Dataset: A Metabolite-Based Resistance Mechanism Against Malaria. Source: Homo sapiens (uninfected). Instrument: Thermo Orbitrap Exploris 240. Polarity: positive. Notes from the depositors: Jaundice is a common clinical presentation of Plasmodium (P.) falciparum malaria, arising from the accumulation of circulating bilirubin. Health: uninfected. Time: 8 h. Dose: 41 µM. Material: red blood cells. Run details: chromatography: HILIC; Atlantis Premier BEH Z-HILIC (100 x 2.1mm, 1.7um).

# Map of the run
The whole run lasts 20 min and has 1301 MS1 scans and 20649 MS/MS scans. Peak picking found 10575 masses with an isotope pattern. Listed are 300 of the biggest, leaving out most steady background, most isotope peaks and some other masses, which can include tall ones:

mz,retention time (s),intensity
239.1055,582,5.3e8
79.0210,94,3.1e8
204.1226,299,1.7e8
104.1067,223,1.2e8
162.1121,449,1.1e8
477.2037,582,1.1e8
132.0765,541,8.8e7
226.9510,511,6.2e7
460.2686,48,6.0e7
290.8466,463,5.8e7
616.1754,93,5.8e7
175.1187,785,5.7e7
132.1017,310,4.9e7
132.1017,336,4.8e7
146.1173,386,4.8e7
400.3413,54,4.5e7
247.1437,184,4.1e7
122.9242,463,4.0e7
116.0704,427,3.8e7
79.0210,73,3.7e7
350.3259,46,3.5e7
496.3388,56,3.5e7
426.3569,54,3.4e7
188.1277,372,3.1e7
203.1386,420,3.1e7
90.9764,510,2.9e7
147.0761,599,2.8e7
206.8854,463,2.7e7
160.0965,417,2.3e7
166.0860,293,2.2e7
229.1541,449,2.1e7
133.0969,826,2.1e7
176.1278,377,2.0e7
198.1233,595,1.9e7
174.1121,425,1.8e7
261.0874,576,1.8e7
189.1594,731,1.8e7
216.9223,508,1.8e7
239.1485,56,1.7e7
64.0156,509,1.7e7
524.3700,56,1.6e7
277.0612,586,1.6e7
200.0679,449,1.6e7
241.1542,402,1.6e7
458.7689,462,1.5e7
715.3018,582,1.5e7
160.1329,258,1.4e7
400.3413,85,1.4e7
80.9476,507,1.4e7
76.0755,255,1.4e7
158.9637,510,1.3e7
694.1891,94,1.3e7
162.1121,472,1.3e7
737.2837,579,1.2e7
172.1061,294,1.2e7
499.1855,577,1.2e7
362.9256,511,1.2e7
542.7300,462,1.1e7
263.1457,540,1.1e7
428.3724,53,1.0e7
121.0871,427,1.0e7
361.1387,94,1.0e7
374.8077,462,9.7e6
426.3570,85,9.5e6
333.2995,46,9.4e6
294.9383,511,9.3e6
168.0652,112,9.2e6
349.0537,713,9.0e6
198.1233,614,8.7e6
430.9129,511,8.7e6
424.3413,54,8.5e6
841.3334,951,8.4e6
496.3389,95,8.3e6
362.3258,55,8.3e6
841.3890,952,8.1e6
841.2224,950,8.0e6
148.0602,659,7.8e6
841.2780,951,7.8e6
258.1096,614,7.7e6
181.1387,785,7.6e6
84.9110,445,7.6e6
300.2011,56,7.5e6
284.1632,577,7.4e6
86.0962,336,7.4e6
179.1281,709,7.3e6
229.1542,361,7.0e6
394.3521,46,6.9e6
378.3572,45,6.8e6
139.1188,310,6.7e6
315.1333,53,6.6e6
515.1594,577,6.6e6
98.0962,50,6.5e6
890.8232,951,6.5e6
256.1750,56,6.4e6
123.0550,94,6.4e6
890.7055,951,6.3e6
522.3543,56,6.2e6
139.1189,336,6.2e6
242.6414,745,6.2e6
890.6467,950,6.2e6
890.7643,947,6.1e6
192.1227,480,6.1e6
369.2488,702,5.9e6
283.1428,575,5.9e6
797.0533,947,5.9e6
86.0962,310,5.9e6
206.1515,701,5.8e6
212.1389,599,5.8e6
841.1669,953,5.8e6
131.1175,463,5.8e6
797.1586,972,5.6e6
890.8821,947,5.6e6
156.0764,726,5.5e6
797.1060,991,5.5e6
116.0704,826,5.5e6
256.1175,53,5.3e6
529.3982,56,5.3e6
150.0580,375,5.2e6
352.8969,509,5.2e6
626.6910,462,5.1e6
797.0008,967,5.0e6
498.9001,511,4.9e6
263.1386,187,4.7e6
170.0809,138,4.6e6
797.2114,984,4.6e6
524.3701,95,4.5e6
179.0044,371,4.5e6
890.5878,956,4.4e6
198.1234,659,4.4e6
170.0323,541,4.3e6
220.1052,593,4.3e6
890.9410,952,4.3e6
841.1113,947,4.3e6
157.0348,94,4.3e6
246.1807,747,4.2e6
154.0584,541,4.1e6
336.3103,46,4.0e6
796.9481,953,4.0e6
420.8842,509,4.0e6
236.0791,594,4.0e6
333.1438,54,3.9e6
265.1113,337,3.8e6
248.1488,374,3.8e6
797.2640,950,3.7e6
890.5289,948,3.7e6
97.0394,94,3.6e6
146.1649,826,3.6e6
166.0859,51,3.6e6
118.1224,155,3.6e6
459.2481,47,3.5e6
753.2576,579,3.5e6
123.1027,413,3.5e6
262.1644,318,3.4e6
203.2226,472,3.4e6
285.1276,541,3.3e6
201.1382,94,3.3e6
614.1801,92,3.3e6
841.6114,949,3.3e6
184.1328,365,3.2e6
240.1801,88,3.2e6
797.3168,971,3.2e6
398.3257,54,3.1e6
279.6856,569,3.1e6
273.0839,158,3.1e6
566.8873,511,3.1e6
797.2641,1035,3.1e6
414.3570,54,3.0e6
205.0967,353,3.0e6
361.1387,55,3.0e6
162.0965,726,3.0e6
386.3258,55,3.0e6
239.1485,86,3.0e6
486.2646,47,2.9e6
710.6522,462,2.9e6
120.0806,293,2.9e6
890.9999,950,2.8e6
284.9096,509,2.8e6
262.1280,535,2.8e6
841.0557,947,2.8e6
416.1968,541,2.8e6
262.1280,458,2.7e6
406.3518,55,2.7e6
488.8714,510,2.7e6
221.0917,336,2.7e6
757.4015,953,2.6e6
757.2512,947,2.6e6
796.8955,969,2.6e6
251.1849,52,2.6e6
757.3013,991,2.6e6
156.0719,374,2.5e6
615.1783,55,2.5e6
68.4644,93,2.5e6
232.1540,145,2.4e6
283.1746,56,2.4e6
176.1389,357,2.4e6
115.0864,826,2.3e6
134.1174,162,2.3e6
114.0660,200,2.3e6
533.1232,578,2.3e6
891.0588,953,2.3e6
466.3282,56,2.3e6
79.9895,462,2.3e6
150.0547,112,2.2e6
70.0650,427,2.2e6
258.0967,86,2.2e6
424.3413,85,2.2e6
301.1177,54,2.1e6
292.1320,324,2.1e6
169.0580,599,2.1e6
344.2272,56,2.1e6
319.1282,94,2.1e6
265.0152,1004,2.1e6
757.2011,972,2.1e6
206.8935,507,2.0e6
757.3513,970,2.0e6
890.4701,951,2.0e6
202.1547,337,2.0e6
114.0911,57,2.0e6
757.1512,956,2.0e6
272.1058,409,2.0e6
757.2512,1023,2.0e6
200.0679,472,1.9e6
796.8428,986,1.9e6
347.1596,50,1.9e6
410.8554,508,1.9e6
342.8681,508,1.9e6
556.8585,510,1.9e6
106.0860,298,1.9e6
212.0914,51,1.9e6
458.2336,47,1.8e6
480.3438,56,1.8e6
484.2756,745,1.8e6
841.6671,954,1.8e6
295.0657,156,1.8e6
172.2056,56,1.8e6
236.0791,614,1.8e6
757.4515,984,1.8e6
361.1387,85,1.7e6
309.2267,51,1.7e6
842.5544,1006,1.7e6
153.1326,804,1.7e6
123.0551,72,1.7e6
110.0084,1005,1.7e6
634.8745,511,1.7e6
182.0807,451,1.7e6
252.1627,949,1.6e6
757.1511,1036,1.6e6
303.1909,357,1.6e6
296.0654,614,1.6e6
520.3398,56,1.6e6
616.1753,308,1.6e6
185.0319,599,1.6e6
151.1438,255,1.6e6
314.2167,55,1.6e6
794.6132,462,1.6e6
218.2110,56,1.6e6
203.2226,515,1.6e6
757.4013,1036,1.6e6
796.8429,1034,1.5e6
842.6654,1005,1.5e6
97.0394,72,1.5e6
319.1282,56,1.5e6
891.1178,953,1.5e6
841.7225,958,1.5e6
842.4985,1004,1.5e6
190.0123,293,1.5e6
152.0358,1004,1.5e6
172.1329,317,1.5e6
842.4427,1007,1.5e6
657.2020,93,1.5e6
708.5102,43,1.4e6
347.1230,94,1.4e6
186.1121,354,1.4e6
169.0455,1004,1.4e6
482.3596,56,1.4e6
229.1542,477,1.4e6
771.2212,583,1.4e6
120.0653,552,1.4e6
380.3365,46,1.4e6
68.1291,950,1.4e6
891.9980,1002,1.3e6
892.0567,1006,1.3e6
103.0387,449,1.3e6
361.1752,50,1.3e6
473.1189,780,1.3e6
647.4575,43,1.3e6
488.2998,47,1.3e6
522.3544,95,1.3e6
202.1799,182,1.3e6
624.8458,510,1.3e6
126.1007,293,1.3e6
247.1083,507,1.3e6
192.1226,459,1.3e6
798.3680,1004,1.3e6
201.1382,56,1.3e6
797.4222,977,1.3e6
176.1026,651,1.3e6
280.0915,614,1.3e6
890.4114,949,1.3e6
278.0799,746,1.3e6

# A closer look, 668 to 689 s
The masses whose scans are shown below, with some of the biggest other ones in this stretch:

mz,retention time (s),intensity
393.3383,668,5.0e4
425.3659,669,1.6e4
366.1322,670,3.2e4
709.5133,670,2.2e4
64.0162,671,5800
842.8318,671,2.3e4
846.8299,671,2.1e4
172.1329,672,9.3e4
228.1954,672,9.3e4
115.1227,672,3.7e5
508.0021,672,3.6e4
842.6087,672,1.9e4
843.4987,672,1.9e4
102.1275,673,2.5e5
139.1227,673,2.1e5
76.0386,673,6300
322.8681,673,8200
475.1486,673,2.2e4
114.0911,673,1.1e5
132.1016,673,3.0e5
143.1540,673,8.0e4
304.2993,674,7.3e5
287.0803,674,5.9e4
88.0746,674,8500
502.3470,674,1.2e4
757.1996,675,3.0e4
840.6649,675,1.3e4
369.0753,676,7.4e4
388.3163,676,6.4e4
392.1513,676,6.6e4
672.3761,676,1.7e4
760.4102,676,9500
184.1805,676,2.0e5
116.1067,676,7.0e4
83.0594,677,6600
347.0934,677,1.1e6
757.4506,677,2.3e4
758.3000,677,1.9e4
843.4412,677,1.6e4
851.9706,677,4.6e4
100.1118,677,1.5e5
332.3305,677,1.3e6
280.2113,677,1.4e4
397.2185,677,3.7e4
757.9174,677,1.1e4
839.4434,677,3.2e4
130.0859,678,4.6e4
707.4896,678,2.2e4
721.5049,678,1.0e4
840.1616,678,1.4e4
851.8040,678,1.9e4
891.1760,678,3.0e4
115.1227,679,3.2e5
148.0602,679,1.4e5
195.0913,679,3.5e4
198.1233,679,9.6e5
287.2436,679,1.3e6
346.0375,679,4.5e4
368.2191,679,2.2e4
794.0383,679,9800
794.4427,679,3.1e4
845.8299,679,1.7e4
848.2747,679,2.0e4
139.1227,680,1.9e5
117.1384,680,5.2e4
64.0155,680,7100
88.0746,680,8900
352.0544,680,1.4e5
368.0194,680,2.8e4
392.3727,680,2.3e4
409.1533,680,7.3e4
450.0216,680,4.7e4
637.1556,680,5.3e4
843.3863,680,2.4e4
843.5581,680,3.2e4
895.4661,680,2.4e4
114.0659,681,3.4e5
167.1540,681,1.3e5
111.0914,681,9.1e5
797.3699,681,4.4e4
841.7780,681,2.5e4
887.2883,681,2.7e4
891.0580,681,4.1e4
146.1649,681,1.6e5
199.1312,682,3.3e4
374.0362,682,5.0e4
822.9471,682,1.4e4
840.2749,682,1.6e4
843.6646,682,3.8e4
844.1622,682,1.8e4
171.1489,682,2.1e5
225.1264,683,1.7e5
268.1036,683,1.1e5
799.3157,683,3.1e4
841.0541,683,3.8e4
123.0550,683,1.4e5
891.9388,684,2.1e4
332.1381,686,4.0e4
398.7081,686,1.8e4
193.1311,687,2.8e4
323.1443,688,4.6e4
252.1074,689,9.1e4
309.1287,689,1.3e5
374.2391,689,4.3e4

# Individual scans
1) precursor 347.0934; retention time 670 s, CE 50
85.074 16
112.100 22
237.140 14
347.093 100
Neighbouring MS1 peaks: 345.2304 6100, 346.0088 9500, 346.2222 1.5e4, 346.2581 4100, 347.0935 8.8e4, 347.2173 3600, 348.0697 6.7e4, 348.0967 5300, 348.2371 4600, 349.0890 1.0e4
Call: The ion is C10H23N2O7S2+. This scan alone may not settle the call.

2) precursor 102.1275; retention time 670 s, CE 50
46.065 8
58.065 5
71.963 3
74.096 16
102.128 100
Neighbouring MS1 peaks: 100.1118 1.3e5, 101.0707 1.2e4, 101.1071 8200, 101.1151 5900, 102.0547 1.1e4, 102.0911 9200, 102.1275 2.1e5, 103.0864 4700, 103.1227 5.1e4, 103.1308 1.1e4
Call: Mass differences fit C2H4 to 74.096, C4H8 to 46.065. Likely Triethylamine, CCN(CC)CC (C6H15N, [M+H]+). Confidence 0.71. Class: Organonitrogen compounds.
Candidates for C6H15N [M+H]+, with the chance of each:
  0.71 Triethylamine, CCN(CC)CC
  0.29 not listed

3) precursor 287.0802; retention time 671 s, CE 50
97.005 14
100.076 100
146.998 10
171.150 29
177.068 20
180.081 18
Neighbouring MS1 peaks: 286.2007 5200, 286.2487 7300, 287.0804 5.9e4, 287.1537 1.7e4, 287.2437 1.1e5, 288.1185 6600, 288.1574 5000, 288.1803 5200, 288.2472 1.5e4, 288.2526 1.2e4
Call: Tentative composition C9H21O6P2+. This scan alone may not settle the call. Some main peaks are unassigned, so the spectrum may be mixed. The spectrum may be mixed.

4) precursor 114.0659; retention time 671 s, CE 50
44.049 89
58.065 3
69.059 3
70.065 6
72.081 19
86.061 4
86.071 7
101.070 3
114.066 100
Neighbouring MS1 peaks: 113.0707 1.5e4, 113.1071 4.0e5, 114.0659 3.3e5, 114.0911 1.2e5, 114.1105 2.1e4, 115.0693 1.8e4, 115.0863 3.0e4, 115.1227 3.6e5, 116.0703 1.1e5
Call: Likely Creatinine, CN1CC(=O)NC1=N (C4H7N3O, [M+H]+). Confidence 0.87. Class: Carboxylic acids and derivatives.
Candidates for C4H7N3O [M+H]+, with the chance of each:
  0.87 Creatinine, CN1CC(=O)NC1=N
  0.13 not listed

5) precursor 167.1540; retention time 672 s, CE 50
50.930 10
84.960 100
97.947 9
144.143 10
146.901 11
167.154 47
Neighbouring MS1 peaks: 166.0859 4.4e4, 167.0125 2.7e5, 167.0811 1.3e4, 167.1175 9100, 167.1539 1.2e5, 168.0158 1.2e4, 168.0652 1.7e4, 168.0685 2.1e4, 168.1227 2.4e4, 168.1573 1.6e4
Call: Tentative composition C10H19N2+. Some main peaks are unassigned, so the spectrum may be mixed. The spectrum may be mixed.

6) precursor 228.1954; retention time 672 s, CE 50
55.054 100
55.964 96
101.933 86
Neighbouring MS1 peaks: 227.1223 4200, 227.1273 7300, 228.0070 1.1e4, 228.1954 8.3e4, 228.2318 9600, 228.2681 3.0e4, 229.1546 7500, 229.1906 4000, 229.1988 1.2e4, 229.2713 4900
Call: The ion is C13H26NO2+.

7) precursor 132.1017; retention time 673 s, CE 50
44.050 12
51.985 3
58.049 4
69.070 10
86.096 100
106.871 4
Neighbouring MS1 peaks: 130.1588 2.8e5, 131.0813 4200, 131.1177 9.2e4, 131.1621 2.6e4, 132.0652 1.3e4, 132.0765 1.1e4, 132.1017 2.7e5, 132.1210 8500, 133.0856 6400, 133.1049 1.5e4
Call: Mass differences fit CH2O2 to 86.096. Likely Leucine, CC(C)CC(N)C(=O)O or a close isomer (C6H13NO2, [M+H]+). Confidence 0.81.

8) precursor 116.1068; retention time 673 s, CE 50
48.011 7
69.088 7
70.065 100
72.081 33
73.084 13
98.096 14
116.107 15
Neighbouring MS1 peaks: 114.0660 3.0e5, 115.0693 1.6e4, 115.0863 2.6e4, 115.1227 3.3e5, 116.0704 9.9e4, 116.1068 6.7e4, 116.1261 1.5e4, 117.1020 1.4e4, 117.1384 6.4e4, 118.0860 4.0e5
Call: The ion is C6H14NO+. Confidence 1.00.

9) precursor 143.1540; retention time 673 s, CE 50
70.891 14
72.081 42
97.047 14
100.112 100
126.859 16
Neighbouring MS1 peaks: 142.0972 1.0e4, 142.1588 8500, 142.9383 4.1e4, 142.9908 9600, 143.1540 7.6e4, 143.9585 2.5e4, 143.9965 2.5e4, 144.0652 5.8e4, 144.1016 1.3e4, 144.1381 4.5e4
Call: Likely formula C8H18N2 ([M+H]+, ion C8H19N2+). Confidence 0.88.

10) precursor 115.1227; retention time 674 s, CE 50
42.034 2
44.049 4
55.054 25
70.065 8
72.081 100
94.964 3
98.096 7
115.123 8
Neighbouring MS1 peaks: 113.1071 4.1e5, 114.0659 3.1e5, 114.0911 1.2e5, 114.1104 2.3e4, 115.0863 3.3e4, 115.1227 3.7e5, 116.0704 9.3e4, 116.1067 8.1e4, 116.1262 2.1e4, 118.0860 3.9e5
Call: Peaks explained: 98.096 C6H12N+, 72.081 C4H10N+, 70.065 C4H8N+, 55.054 C4H7+. Likely formula C6H14N2 ([M+H]+, ion C6H15N2+). Confidence 0.74.
Candidates for C6H14N2 [M+H]+, with the chance of each:
  0.05 2,4,5-trimethylimidazolidine, CC1NC(C)C(C)N1
  0.04 2-methyl-1,3-diazepane, CC1NCCCCN1
  0.04 N'-ethenylbutane-1,4-diamine, C=CNCCCCN
  0.03 2-(aziridin-1-yl)-2-methylpropan-1-amine, CC(C)(CN)N1CC1
  0.84 not listed

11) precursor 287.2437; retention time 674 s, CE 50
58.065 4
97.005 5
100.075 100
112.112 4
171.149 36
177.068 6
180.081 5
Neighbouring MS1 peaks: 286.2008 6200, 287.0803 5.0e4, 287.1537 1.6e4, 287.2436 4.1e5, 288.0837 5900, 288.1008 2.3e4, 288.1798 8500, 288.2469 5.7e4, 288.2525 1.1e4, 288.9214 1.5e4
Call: Fragments: 171.149 C9H19N2O+, 100.075 C5H10NO+, 58.065 C3H8N+. Tentatively N1,N12-Diacetylspermine, CC(=O)NCCCNCCCCNCCCNC(C)=O (C14H30N4O2, [M+H]+). Confidence 0.67.
Candidates for C14H30N4O2 [M+H]+, with the chance of each:
  0.67 N1,N12-Diacetylspermine, CC(=O)NCCCNCCCCNCCCNC(C)=O
  0.33 not listed

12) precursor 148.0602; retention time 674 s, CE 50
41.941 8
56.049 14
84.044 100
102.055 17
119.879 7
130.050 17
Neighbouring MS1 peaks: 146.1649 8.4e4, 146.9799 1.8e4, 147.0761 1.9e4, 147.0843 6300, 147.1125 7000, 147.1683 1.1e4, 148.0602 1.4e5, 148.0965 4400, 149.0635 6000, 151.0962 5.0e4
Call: C5H9NO4, seen as [M+H]+; assigned to glutamic acid, NC(CCC(=O)O)C(=O)O. Confidence 0.92.
Candidates for C5H9NO4 [M+H]+, with the chance of each:
  0.92 glutamic acid, NC(CCC(=O)O)C(=O)O
  0.08 not listed

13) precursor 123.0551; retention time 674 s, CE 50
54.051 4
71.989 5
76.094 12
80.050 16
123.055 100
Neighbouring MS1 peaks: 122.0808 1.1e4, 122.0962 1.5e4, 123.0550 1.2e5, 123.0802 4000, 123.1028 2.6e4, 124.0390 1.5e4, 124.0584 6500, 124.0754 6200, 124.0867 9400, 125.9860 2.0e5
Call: Mass differences fit HNCO to 80.050. Likely formula C6H6N2O ([M+H]+, ion C6H7N2O+).

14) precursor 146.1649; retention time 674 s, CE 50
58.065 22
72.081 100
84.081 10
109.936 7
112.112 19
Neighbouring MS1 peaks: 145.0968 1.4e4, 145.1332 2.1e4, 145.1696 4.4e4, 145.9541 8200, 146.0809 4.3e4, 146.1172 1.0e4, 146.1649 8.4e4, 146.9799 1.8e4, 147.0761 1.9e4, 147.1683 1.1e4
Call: Fragments: 72.081 C4H10N+, 58.065 C3H8N+. Likely spermidine, NCCCCNCCCN or a close isomer (C7H19N3, [M+H]+). Confidence 0.84.
Candidates for C7H19N3 [M+H]+, with the chance of each:
  0.49 spermidine, NCCCCNCCCN
  0.51 not listed

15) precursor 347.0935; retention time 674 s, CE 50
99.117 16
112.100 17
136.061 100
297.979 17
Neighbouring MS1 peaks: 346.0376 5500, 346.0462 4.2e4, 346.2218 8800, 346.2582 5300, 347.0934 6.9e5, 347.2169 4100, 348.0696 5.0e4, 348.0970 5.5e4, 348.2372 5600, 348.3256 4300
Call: The ion is C10H23N2O7S2+. This scan alone may not settle the call.

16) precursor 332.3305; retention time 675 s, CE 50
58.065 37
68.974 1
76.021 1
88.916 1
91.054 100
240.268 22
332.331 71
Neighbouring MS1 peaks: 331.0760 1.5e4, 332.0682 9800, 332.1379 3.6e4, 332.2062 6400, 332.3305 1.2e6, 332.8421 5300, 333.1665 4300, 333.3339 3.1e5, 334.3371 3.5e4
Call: The ion is C23H42N+. Confidence 1.00.

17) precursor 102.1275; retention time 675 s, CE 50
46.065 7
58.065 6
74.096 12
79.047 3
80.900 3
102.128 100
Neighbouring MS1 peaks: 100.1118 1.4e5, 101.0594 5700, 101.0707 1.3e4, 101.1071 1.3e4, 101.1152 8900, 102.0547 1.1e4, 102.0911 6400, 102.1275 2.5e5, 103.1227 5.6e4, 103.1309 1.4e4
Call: Peaks explained: 74.096 C4H12N+, 58.065 C3H8N+, 46.065 C2H8N+. The ion is C6H16N+. Confidence 1.00. Class: Organonitrogen compounds.

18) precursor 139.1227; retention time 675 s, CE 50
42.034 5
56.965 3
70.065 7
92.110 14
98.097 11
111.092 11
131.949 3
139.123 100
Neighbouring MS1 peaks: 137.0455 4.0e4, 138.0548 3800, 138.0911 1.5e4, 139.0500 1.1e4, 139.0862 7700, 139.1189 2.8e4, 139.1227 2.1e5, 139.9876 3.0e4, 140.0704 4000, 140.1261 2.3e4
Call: Mass differences fit C2H4 to 111.092. The ion is C8H15N2+. Confidence 1.00.

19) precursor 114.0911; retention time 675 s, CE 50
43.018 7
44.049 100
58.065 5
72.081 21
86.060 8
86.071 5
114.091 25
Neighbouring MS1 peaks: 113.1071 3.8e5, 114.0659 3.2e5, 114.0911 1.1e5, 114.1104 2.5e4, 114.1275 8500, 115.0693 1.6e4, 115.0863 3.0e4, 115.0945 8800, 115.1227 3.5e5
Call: The ion is C6H12NO+. Confidence 0.97.

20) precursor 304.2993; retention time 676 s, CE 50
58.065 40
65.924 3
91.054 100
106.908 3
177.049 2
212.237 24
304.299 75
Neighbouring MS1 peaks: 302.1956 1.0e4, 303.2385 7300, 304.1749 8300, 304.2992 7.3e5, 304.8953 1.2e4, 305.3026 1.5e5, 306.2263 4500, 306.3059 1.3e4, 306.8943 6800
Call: Peaks explained: 212.237 C14H30N+, 91.054 C7H7+, 58.065 C3H8N+. [M]+ of C21H38N: Benzododecinium, CCCCCCCCCCCC[N+](C)(C)Cc1ccccc1, or an isomer much like it. Confidence 0.97.

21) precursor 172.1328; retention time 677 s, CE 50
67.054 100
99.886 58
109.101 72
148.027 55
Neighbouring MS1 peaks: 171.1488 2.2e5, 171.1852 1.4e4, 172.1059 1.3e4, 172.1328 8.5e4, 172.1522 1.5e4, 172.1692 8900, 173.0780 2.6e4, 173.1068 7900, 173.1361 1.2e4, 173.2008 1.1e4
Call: Assigned product ions: 109.101 C8H13+, 67.054 C5H7+. The ion is C9H18NO2+. Confidence 0.99.

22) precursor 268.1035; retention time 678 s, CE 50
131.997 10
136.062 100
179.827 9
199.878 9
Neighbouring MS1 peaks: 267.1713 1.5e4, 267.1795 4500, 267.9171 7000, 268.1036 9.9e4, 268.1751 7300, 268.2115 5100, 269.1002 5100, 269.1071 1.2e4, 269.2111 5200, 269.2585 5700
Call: The ion is C10H14N5O4+. Confidence 0.95.
Candidates for C10H13N5O4 [M+H]+, with the chance of each:
  0.15 2-(hydroxymethyl)-5-(2-imino-1H-purin-9-yl)oxolane-3,4-diol, N=c1nc2c(c[nH]1)ncn2C1OC(CO)C(O)C1O
  0.05 Adenosine, Nc1ncnc2c1ncn2C1OC(CO)C(O)C1O
  0.04 2-(6-aminopurin-9-yl)oxane-3,4,5-triol, Nc1ncnc2c1ncn2C1OCC(O)C(O)C1O
  0.76 not listed

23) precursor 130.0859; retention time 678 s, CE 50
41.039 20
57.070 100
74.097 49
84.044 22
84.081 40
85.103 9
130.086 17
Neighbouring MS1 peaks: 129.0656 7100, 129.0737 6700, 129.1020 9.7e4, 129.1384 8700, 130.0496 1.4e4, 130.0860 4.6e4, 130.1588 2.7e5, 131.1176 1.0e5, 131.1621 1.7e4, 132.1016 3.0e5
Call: Fragment formulas: 84.081 C5H10N+, 84.044 C4H6NO+, 74.097 C4H12N+, 57.070 C4H9+. Likely formula C6H11NO2 ([M+H]+, ion C6H12NO2+). Confidence 0.91.
Candidates for C6H11NO2 [M+H]+, with the chance of each:
  0.36 Pipecolic acid, O=C(O)C1CCCCN1
  0.04 N-(2-methylpropyl)-2-oxoacetamide, CC(C)CNC(=O)C=O
  0.60 not listed

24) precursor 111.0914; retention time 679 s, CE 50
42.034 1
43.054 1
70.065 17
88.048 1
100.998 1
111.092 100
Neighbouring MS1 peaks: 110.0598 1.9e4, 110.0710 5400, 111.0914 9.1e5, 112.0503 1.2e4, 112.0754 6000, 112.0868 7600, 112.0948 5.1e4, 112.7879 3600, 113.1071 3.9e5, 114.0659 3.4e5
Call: The ion is C6H11N2+. Confidence 0.99.

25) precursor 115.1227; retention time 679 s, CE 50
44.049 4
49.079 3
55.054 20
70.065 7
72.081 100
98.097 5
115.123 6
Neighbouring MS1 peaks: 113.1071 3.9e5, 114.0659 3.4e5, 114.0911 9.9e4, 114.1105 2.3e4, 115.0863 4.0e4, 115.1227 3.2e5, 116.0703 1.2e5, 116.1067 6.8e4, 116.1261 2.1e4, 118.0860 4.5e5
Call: Likely formula C6H14N2 ([M+H]+, ion C6H15N2+). Confidence 0.74.
Candidates for C6H14N2 [M+H]+, with the chance of each:
  0.05 2,4,5-trimethylimidazolidine, CC1NC(C)C(C)N1
  0.04 2-methyl-1,3-diazepane, CC1NCCCCN1
  0.04 N'-ethenylbutane-1,4-diamine, C=CNCCCCN
  0.03 2-(aziridin-1-yl)-2-methylpropan-1-amine, CC(C)(CN)N1CC1
  0.84 not listed

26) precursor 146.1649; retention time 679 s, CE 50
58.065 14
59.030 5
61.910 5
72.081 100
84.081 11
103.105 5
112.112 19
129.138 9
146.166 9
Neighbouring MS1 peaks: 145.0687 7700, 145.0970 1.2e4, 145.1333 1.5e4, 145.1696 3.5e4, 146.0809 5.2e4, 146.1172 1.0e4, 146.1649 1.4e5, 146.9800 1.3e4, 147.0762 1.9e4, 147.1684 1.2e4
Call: [M+H]+, C7H19N3, NCCCCNCCCN, spermidine [level 2]

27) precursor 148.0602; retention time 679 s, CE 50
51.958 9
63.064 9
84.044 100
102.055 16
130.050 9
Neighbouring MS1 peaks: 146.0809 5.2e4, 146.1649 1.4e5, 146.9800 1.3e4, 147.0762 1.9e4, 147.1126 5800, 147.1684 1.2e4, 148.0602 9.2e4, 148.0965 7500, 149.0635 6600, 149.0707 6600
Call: C5H9NO4, seen as [M+H]+; assigned to glutamic acid, NC(CCC(=O)O)C(=O)O. Confidence 0.92.
Candidates for C5H9NO4 [M+H]+, with the chance of each:
  0.92 glutamic acid, NC(CCC(=O)O)C(=O)O
  0.08 not listed

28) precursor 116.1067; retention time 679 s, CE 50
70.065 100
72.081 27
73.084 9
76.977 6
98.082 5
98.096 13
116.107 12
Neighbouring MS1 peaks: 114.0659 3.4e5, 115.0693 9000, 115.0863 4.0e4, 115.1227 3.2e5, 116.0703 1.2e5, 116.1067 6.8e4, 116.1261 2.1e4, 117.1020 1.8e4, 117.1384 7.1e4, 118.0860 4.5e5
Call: Assigned product ions: 72.081 C4H10N+, 70.065 C4H8N+. The ion is C6H14NO+. Confidence 1.00.

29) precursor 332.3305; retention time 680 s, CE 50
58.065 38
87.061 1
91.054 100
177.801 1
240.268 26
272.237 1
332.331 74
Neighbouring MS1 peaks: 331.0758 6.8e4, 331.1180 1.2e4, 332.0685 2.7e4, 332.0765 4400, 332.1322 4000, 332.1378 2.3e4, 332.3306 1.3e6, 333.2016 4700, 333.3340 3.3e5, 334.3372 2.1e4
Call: The ion is C23H42N+. Confidence 1.00.

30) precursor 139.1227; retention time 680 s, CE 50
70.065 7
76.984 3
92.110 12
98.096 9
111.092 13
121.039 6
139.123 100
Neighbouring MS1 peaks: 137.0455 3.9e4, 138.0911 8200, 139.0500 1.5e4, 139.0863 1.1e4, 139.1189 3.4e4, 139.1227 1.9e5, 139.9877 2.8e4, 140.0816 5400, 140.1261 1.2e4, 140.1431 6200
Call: The ion is C8H15N2+. Confidence 0.99.

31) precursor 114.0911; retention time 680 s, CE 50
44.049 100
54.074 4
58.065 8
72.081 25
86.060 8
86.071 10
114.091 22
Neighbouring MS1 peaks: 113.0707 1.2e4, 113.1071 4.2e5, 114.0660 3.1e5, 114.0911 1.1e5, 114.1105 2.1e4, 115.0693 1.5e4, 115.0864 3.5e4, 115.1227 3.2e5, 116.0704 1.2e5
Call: Fragment formulas: 72.081 C4H10N+, 44.049 C2H6N+. The ion is C6H12NO+. Confidence 0.97.

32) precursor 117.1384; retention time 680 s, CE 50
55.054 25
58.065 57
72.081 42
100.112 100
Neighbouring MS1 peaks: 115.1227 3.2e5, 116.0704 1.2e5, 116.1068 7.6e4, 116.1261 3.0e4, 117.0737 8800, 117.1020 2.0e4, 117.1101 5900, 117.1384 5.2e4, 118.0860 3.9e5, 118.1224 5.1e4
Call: Peaks explained: 100.112 C6H14N+, 58.065 C3H8N+. Likely formula C6H16N2 ([M+H]+, ion C6H17N2+). Confidence 0.97.

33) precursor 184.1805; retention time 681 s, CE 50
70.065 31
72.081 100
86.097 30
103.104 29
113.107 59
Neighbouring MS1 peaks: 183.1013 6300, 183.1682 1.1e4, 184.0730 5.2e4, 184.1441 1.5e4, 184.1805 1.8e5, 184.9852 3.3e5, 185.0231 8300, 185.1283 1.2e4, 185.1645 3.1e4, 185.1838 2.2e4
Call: Peaks explained: 113.107 C6H13N2+, 86.097 C5H12N+, 72.081 C4H10N+, 70.065 C4H8N+. Likely formula C10H21N3 ([M+H]+, ion C10H22N3+). Confidence 0.78.
Candidates for C10H21N3 [M+H]+, with the chance of each:
  0.10 CN(C)CCN(C)C1C=CNCC1 (in silico)
  0.90 not listed

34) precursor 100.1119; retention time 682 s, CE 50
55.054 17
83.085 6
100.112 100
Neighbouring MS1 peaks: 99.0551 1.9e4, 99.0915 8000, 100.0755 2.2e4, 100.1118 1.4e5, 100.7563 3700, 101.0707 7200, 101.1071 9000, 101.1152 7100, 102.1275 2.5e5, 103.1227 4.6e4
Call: The ion is C6H14N+. Confidence 1.00.

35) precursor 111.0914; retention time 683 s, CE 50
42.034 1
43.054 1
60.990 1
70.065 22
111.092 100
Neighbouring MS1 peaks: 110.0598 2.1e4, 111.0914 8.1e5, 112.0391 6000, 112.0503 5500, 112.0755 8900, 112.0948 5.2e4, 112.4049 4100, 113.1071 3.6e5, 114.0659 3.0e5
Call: Fragment formulas: 70.065 C4H8N+, 43.054 C3H7+, 42.034 C2H4N+. The ion is C6H11N2+. Confidence 0.99.

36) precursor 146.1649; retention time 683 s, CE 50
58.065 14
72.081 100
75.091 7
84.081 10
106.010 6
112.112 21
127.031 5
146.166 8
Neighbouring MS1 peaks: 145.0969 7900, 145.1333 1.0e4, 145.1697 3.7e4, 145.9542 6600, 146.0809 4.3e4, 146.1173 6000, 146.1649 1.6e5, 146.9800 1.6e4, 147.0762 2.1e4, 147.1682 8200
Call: Fragments: 72.081 C4H10N+, 58.065 C3H8N+. Likely formula C7H19N3 ([M+H]+, ion C7H20N3+). Confidence 0.98.

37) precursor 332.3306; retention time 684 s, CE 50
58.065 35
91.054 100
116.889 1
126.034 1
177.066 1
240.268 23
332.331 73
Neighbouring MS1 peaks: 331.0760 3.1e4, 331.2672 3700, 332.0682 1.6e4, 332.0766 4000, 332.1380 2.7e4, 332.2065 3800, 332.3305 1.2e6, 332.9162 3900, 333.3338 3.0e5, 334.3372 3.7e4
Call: The ion is C23H42N+. Confidence 1.00.

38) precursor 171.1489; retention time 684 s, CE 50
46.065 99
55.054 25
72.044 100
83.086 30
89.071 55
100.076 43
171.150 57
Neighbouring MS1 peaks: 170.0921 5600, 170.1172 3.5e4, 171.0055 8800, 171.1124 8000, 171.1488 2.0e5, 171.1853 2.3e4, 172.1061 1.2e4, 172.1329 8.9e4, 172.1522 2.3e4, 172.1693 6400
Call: The ion is C9H19N2O+. Confidence 1.00. Class: Organic carbonic acids and derivatives.

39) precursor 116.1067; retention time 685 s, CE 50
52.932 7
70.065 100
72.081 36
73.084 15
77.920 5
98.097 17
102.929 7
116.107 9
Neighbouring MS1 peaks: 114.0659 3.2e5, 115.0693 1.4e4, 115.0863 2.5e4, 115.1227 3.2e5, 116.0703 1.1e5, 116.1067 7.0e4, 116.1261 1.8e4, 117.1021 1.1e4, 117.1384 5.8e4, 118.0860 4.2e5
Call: Fragment formulas: 98.097 C6H12N+, 72.081 C4H10N+, 70.065 C4H8N+. The ion is C6H14NO+. Confidence 1.00.

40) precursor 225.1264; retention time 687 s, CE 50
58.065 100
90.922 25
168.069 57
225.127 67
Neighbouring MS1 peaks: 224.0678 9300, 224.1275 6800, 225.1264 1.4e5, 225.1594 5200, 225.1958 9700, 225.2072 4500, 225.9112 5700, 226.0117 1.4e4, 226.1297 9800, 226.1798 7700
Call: The ion is C8H21N2O3S+. Confidence 0.95.

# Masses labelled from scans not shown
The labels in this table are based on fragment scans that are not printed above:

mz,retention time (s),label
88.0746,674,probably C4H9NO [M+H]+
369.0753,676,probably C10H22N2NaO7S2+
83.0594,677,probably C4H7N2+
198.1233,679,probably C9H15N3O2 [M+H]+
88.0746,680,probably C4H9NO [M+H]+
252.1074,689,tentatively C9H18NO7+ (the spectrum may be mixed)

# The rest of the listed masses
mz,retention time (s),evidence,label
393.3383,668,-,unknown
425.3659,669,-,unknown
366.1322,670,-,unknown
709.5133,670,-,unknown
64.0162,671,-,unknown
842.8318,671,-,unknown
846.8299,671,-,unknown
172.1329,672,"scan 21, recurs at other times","C9H18NO2+ (perhaps background, or a peak's tail)"
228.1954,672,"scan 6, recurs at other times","probably C13H26NO2+ (perhaps background, or a peak's tail)"
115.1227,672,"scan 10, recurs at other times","probably C6H14N2 [M+H]+ (perhaps background, or a peak's tail)"
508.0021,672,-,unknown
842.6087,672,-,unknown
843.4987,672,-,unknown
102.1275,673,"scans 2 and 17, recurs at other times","likely Triethylamine, C6H15N [M+H]+, usually a lab contaminant (perhaps background, or a peak's tail)"
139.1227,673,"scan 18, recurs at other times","C8H15N2+ (perhaps background, or a peak's tail)"
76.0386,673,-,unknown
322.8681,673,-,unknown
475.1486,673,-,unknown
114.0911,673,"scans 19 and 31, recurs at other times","C6H12NO+ (perhaps background, or a peak's tail)"
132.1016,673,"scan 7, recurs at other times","likely Leucine or an isomer, C6H13NO2 [M+H]+ (perhaps background, or a peak's tail)"
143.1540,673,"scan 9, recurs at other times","probably C8H18N2 [M+H]+ (perhaps background, or a peak's tail)"
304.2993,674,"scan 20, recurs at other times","Benzododecinium or an isomer, C21H38N [M]+, usually a lab contaminant (perhaps background, or a peak's tail)"
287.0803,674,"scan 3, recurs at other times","tentatively C9H21O6P2+ (the spectrum may be mixed) (perhaps background, or a peak's tail)"
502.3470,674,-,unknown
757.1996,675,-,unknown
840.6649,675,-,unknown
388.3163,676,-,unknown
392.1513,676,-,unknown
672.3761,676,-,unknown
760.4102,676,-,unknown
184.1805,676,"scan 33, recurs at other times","probably C10H21N3 [M+H]+ (perhaps background, or a peak's tail)"
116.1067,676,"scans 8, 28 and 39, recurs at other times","C6H14NO+ (perhaps background, or a peak's tail)"
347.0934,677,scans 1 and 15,probably C10H23N2O7S2+
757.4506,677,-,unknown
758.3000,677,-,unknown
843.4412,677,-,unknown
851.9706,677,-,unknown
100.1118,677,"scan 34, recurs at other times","C6H14N+ (perhaps background, or a peak's tail)"
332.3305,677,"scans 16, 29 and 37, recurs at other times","C23H42N+ (perhaps background, or a peak's tail)"
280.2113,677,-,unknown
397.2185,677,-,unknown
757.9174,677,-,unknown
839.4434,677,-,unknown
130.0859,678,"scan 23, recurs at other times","probably C6H11NO2 [M+H]+ (perhaps background, or a peak's tail)"
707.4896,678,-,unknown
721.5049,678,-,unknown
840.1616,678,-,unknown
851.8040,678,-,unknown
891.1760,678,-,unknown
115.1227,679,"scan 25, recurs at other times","probably C6H14N2 [M+H]+ (perhaps background, or a peak's tail)"
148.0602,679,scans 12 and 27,"glutamic acid, C5H9NO4 [M+H]+"
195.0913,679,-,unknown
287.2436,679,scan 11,"tentatively N1,N12-Diacetylspermine, C14H30N4O2 [M+H]+"
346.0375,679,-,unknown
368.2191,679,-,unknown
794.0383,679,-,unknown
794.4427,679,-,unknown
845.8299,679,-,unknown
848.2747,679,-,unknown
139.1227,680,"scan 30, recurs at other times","C8H15N2+ (perhaps background, or a peak's tail)"
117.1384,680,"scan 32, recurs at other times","probably C6H16N2 [M+H]+ (perhaps background, or a peak's tail)"
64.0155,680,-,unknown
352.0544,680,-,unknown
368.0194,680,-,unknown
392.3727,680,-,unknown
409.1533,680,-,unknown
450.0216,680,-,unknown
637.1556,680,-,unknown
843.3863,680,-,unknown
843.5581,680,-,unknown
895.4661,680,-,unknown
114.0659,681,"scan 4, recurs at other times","likely Creatinine, C4H7N3O [M+H]+ (perhaps background, or a peak's tail)"
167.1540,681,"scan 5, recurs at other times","tentatively C10H19N2+ (the spectrum may be mixed) (perhaps background, or a peak's tail)"
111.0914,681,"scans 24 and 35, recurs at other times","C6H11N2+ (perhaps background, or a peak's tail)"
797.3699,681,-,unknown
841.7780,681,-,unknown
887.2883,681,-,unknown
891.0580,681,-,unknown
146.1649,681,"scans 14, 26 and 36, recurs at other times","likely spermidine or an isomer, C7H19N3 [M+H]+ (perhaps background, or a peak's tail)"
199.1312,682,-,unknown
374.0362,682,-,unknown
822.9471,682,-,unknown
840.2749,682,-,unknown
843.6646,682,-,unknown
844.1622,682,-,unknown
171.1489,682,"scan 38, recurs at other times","C9H19N2O+ (perhaps background, or a peak's tail)"
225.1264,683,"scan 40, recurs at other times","C8H21N2O3S+ (perhaps background, or a peak's tail)"
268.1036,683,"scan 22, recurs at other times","C10H14N5O4+ (perhaps background, or a peak's tail)"
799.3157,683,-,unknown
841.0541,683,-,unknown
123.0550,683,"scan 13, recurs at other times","probably C6H6N2O [M+H]+ (perhaps background, or a peak's tail)"
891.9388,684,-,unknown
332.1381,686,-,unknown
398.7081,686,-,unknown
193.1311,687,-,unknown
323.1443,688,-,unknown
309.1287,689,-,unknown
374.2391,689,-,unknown